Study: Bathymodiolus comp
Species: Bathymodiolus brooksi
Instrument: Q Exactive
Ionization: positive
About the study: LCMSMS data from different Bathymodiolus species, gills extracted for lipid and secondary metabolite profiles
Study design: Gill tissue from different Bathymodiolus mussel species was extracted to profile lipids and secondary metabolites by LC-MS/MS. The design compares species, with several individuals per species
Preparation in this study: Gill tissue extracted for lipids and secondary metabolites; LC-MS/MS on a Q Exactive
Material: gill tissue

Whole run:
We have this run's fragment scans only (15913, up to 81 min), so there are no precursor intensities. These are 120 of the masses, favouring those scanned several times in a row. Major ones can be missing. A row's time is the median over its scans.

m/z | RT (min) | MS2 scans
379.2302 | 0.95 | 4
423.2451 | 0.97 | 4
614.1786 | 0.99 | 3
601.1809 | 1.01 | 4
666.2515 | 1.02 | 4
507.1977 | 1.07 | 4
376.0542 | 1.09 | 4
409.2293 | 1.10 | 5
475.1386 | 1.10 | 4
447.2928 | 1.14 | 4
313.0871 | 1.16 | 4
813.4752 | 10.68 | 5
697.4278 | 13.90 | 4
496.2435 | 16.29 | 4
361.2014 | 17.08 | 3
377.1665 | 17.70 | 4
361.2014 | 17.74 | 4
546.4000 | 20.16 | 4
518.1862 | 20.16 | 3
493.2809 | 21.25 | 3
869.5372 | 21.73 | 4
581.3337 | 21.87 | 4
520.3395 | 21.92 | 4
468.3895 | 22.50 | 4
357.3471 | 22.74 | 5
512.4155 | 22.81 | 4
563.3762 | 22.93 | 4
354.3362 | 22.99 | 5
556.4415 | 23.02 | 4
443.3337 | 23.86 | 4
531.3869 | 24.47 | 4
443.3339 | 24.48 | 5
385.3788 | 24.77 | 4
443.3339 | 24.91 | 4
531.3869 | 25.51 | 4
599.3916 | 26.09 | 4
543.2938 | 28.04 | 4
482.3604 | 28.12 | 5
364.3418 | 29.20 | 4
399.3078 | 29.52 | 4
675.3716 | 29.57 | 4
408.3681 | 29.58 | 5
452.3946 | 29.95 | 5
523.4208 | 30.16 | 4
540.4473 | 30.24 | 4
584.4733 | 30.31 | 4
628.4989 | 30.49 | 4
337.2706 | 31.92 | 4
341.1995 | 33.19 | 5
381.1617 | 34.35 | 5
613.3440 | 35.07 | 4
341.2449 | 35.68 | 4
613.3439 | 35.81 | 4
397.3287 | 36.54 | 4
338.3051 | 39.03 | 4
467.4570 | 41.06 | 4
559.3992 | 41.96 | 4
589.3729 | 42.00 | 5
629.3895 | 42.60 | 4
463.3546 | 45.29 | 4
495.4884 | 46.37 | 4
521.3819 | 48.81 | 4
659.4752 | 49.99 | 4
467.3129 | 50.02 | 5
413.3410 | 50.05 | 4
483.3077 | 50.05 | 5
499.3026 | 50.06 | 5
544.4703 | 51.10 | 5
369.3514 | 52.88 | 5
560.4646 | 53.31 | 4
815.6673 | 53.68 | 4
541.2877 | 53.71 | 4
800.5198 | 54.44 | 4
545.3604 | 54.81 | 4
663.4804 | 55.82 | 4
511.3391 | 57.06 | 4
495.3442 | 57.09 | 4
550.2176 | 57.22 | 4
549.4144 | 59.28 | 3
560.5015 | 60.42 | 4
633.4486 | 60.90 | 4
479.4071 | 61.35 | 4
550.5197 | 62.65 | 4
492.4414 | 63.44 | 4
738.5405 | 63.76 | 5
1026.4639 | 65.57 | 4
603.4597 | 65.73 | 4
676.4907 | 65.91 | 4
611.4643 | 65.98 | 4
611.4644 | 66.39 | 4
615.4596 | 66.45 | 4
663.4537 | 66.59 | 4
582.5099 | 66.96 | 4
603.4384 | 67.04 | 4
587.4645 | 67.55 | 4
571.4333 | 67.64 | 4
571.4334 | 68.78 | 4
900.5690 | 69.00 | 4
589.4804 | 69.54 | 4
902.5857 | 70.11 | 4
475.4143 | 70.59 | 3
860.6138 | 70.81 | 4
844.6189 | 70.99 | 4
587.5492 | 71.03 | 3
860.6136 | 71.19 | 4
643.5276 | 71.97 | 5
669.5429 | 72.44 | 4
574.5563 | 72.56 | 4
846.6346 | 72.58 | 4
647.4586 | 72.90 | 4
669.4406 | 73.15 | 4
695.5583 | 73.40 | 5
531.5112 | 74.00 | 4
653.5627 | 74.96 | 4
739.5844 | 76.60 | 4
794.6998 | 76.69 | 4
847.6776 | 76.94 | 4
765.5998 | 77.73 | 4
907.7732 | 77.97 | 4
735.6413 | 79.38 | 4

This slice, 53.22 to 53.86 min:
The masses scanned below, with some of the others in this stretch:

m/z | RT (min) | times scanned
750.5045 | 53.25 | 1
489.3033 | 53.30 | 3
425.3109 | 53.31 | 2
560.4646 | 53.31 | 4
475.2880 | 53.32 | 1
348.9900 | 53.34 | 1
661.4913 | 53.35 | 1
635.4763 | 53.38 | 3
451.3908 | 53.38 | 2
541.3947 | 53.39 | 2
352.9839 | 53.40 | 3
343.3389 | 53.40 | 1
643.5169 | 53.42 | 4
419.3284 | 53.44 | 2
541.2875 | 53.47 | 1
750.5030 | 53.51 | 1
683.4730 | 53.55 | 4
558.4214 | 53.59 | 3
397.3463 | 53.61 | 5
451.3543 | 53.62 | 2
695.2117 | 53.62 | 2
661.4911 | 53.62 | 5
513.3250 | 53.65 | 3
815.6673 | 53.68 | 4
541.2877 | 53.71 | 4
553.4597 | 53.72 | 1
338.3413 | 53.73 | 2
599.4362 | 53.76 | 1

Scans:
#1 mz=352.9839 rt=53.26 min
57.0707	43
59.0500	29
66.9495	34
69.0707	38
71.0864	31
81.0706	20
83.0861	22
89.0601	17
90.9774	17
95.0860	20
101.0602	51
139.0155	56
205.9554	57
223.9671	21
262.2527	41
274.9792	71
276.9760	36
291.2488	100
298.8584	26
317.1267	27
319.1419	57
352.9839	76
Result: Fragments with one fitting formula: 101.0602 C5H9O2+, 95.0860 C7H11+, 89.0601 C4H9O2+, 83.0861 C6H11+.

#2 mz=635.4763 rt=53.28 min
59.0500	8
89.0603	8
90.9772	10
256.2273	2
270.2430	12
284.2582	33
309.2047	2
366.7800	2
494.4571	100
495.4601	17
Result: Likely the lipid PE-Cer 31:1;O3 (C33H67N2O7P, [M+H]+). (p = 0.73).
Assigned peaks: 494.4571 C31H60NO3+ (C2H8NO4P lost); 270.2430 C16H32NO2+; 59.0500 C3H7O+

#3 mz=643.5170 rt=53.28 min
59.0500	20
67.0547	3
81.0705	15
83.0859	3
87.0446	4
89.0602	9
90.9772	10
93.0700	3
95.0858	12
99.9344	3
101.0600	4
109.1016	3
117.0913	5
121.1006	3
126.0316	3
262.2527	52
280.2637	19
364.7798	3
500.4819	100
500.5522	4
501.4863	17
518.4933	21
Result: The ion is C36H72N2O5P+.

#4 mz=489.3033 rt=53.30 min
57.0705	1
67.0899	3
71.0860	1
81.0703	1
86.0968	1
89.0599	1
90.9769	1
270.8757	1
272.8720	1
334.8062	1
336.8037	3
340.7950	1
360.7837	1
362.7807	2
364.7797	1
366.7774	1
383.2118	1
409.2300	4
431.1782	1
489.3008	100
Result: Fragments with one fitting formula: 89.0599 C4H9O2+, 86.0968 C5H12N+, 81.0703 C6H9+, 71.0860 C5H11+, 57.0705 C4H9+.

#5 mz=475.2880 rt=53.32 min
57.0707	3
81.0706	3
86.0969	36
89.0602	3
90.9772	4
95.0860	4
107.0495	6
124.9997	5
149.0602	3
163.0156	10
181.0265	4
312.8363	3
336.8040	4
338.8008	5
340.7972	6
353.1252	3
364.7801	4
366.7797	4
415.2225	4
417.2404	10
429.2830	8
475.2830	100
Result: Neutral losses: CH2O2 to 429.2830. Fragments with one fitting formula: 107.0495 C7H7O+, 95.0860 C7H11+, 89.0602 C4H9O2+, 86.0969 C5H12N+, 81.0706 C6H9+.

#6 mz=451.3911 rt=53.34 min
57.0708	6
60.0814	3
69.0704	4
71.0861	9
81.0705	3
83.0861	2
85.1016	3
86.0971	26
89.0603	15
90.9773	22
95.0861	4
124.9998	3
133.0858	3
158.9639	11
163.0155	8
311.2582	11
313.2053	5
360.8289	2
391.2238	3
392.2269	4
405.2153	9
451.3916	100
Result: Fragments with one fitting formula: 95.0861 C7H11+, 89.0603 C4H9O2+, 86.0971 C5H12N+, 85.1016 C6H13+, 83.0861 C6H11+, 81.0705 C6H9+, 71.0861 C5H11+, 69.0704 C5H9+, 60.0814 C3H10N+.

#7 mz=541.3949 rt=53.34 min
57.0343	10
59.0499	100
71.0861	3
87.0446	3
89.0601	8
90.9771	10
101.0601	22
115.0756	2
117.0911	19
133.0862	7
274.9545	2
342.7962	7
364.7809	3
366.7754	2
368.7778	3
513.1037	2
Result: Tentatively PPG (9), CC(O)COC(C)COC(C)COC(C)COC(C)COC(C)COC(C)COC(C)COC(C)CO (C27H56O10, [M+H]+). (p = 0.63).
Candidates for C27H56O10 [M+H]+, with the chance of each: PPG (9), CC(O)COC(C)COC(C)COC(C)COC(C)COC(C)COC(C)COC(C)COC(C)CO 0.63; something else 0.37
Assigned peaks: 133.0862 C6H13O3+; 117.0911 C6H13O2+; 101.0601 C5H9O2+; 89.0601 C4H9O2+; 59.0499 C3H7O+; 57.0343 C3H5O+

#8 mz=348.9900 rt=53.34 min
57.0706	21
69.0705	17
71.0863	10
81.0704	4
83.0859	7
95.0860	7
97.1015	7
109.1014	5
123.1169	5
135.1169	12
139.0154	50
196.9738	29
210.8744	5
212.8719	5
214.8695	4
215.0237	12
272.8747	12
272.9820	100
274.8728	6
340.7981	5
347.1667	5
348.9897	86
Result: [M+Na]+ of C9H18Cl3O4P; probably Tris(1-chloro-2-propyl)phosphate, CC(CCl)OP(=O)(OC(C)CCl)OC(C)CCl or a near isomer. (p = 0.76). Likely class: Organic phosphoric acids and derivatives.
Candidates for C9H18Cl3O4P [M+Na]+, with the chance of each: Tris(1-chloro-2-propyl)phosphate, CC(CCl)OP(=O)(OC(C)CCl)OC(C)CCl 0.29; Tris(3-chloropropyl) phosphate, O=P(OCCCCl)(OCCCCl)OCCCCl 0.05; bis(1-chloropropan-2-yl) 2-chloropropyl phosphate, CC(Cl)COP(=O)(OC(C)CCl)OC(C)CCl 0.04; Tris(2-chloropropyl) phosphate, CC(Cl)COP(=O)(OCC(C)Cl)OCC(C)Cl 0.03; something else 0.59
Assigned peaks: 348.9897 C9H18Cl3NaO4P+ (precursor); 272.9820 C6H13Cl2NaO4P+ (C3H5Cl lost); 196.9738 C3H8ClNaO4P+ (C6H10Cl2 lost); 123.1169 C9H15+; 109.1014 C8H13+; 97.1015 C7H13+; 95.0860 C7H11+; 83.0859 C6H11+; 81.0704 C6H9+; 71.0863 C5H11+; 69.0705 C5H9+; 57.0706 C4H9+

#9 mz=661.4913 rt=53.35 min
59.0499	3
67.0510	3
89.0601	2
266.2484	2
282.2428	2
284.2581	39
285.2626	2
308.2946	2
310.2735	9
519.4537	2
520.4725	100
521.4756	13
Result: Ion C35H70N2O7P+, likely [M+H]+ of C35H69N2O7P; structure open.

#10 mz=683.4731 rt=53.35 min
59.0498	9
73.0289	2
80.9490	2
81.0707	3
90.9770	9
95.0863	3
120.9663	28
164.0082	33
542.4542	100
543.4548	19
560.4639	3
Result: The ion is C35H69N2NaO7P+.

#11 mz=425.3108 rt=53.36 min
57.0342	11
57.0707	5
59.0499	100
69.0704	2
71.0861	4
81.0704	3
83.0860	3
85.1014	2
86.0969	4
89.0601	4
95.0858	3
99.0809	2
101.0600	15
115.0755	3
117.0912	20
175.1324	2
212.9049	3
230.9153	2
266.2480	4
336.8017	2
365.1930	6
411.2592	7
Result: [M+H]+ of C21H44O8; probably PPG (7), CC(O)COC(C)COC(C)COC(C)COC(C)COC(C)COC(C)CO or a near isomer. (p = 0.85).
Candidates for C21H44O8 [M+H]+, with the chance of each: PPG (7), CC(O)COC(C)COC(C)COC(C)COC(C)COC(C)COC(C)CO 0.16; CC(O)COCC(C)OCC(C)OCC(C)OCC(C)OCC(C)OCC(C)O 0.05; something else 0.79
Assigned peaks: 117.0912 C6H13O2+; 101.0600 C5H9O2+; 59.0499 C3H7O+; 57.0707 C4H9+; 57.0342 C3H5O+

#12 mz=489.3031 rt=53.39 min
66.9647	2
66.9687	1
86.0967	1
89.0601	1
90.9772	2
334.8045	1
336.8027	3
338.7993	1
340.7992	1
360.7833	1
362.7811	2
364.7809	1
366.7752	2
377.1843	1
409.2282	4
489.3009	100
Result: Fragments with one fitting formula: 89.0601 C4H9O2+, 86.0967 C5H12N+.

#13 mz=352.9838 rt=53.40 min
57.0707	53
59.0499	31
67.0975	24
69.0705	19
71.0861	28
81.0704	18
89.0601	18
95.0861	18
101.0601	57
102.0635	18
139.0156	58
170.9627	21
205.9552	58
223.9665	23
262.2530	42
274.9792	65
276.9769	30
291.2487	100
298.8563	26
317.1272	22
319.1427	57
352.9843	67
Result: Fragments with one fitting formula: 101.0601 C5H9O2+, 95.0861 C7H11+, 89.0601 C4H9O2+, 81.0704 C6H9+, 71.0861 C5H11+, 69.0705 C5H9+.

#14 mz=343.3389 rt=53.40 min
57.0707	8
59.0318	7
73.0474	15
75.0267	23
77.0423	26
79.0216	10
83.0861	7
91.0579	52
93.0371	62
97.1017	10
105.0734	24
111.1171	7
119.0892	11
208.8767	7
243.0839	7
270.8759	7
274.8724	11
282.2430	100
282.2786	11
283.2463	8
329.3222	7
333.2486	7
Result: Fragments with one fitting formula: 111.1171 C8H15+, 97.1017 C7H13+, 83.0861 C6H11+.

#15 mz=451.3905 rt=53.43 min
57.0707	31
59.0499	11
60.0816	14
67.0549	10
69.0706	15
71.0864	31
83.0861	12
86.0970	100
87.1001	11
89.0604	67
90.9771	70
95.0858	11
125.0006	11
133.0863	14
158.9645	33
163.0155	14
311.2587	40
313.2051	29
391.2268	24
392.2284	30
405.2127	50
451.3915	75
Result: Fragments with one fitting formula: 133.0863 C6H13O3+, 95.0858 C7H11+, 89.0604 C4H9O2+, 86.0970 C5H12N+, 83.0861 C6H11+, 67.0549 C5H7+.

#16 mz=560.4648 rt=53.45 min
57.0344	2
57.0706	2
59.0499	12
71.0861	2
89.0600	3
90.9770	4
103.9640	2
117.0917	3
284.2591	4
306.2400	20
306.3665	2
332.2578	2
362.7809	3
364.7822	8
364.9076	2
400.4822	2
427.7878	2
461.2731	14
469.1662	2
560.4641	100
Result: Fragments with one fitting formula: 117.0917 C6H13O2+, 89.0600 C4H9O2+, 71.0861 C5H11+.

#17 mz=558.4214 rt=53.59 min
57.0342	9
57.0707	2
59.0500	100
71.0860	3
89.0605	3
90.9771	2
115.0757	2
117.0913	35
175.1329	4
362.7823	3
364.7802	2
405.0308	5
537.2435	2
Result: Tentatively PPG (9), CC(O)COC(C)COC(C)COC(C)COC(C)COC(C)COC(C)COC(C)COC(C)CO (C27H56O10, [M+NH4]+). (p = 0.58).
Candidates for C27H56O10 [M+NH4]+, with the chance of each: PPG (9), CC(O)COC(C)COC(C)COC(C)COC(C)COC(C)COC(C)COC(C)COC(C)CO 0.58; something else 0.42
Assigned peaks: 117.0913 C6H13O2+; 59.0500 C3H7O+; 57.0342 C3H5O+

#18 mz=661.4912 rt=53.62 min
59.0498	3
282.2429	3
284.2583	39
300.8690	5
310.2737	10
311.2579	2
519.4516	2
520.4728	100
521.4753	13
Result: Ion C35H70N2O7P+, likely [M+H]+ of C35H69N2O7P; structure open. (p = 0.84).
Assigned peaks: 520.4728 C33H62NO3+ (C2H8NO4P lost); 284.2583 C17H34NO2+

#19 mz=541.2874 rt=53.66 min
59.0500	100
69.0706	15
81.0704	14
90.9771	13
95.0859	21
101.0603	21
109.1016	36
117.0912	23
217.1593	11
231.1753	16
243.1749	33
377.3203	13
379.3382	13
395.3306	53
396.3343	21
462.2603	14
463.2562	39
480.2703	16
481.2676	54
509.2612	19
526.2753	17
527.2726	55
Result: Neutral losses: C2H4O2 to 481.2676. Fragments with one fitting formula: 117.0912 C6H13O2+, 109.1016 C8H13+, 101.0603 C5H9O2+, 95.0859 C7H11+, 81.0704 C6H9+, 69.0706 C5H9+.

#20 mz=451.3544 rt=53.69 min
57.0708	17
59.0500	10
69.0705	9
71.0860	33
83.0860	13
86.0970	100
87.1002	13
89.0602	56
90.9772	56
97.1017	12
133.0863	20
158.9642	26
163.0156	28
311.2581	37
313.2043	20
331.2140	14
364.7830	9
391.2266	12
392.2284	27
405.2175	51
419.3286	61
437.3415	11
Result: Neutral losses: CH4O to 419.3286. Fragments with one fitting formula: 133.0863 C6H13O3+, 97.1017 C7H13+, 89.0602 C4H9O2+, 86.0970 C5H12N+, 83.0860 C6H11+, 71.0860 C5H11+, 69.0705 C5H9+.

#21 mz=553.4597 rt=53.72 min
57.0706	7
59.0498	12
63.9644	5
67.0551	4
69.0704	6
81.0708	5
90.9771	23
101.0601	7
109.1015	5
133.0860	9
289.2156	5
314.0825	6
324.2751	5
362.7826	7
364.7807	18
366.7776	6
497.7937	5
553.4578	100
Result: Fragments with one fitting formula: 133.0860 C6H13O3+, 109.1015 C8H13+, 101.0601 C5H9O2+, 69.0704 C5H9+, 59.0498 C3H7O+.

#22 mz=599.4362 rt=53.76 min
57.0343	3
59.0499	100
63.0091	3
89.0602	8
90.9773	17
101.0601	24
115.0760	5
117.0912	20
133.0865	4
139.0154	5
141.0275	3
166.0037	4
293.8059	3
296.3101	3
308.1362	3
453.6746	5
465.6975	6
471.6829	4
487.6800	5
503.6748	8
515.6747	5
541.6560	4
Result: [M+H]+ of C30H62O11; a weak lead is PPG (10), CC(O)COC(C)COC(C)COC(C)COC(C)COC(C)COC(C)COC(C)COC(C)COC(C)CO or something close to it. Another ion of the same compound would help confirm this. (p = 0.54).
Assigned peaks: 133.0865 C6H13O3+; 117.0912 C6H13O2+; 115.0760 C6H11O2+; 101.0601 C5H9O2+; 89.0602 C4H9O2+; 59.0499 C3H7O+

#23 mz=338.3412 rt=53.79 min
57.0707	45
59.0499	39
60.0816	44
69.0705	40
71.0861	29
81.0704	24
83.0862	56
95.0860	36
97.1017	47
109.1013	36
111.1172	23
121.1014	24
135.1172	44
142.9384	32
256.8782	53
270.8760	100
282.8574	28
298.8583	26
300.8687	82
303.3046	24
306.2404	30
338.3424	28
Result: The ion is C22H44NO+. (p = 0.99).
Assigned peaks: 338.3424 C22H44NO+ (precursor); 135.1172 C10H15+; 121.1014 C9H13+; 111.1172 C8H15+; 109.1013 C8H13+; 97.1017 C7H13+; 95.0860 C7H11+; 83.0862 C6H11+; 81.0704 C6H9+; 71.0861 C5H11+; 69.0705 C5H9+; 60.0816 C3H10N+; 59.0499 C3H7O+; 57.0707 C4H9+

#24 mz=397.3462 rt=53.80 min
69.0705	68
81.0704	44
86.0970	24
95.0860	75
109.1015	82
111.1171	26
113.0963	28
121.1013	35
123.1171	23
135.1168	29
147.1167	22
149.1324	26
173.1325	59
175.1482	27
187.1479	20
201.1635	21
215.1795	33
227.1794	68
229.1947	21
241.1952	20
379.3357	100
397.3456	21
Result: Fragments with one fitting formula: 173.1325 C13H17+, 135.1168 C10H15+, 123.1171 C9H15+, 121.1013 C9H13+, 113.0963 C7H13O+, 111.1171 C8H15+, 109.1015 C8H13+, 95.0860 C7H11+, 86.0970 C5H12N+, 81.0704 C6H9+, 69.0705 C5H9+.

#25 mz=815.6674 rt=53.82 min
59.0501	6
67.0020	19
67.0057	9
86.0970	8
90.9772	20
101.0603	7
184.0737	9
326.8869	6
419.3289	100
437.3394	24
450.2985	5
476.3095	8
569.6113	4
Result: The ion is C56H88NaO2+. This scan alone may not settle the call. (p = 0.93).
Assigned peaks: 437.3394 C28H46NaO2+; 419.3289 C28H44NaO+; 101.0603 C5H9O2+; 59.0501 C3H7O+

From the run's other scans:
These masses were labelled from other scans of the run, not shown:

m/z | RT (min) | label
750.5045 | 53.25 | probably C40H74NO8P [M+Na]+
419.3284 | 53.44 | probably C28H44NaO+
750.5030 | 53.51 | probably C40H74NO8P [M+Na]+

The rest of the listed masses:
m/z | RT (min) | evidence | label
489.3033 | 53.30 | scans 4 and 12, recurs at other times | unknown (perhaps background, or a peak's tail)
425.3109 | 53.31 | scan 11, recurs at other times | likely PPG (7) or an isomer, C21H44O8 [M+H]+, usually a lab contaminant (perhaps background, or a peak's tail)
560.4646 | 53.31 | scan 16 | unknown
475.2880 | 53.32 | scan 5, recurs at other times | unknown (perhaps background, or a peak's tail)
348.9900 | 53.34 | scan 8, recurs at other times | likely Tris(1-chloro-2-propyl)phosphate or an isomer, C9H18Cl3O4P [M+Na]+, usually a lab contaminant (perhaps background, or a peak's tail)
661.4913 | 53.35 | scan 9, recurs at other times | probably C35H69N2O7P [M+H]+ (perhaps background, or a peak's tail)
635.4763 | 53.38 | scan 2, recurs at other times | likely PE-Cer 31:1;O3, C33H67N2O7P [M+H]+ (perhaps background, or a peak's tail)
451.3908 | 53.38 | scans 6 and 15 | unknown
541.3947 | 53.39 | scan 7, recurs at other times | tentatively PPG (9), C27H56O10 [M+H]+, usually a lab contaminant (perhaps background, or a peak's tail)
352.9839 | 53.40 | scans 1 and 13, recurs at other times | unknown (perhaps background, or a peak's tail)
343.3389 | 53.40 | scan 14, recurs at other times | unknown (perhaps background, or a peak's tail)
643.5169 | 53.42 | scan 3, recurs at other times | probably C36H72N2O5P+ (perhaps background, or a peak's tail)
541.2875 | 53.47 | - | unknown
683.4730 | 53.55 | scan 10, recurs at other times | probably C35H69N2NaO7P+ (perhaps background, or a peak's tail)
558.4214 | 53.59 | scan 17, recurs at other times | tentatively PPG (9), C27H56O10 [M+NH4]+, usually a lab contaminant (perhaps background, or a peak's tail)
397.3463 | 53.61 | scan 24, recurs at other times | unknown (perhaps background, or a peak's tail)
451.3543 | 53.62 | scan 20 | unknown
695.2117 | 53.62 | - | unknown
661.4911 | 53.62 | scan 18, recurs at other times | probably C35H69N2O7P [M+H]+ (perhaps background, or a peak's tail)
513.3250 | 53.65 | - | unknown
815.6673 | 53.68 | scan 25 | probably C56H88NaO2+
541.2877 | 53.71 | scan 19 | unknown
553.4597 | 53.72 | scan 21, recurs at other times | unknown (perhaps background, or a peak's tail)
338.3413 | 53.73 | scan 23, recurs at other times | C22H44NO+ (perhaps background, or a peak's tail)
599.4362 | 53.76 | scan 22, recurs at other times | tentatively PPG (10) or an isomer, C30H62O11 [M+H]+, usually a lab contaminant (perhaps background, or a peak's tail)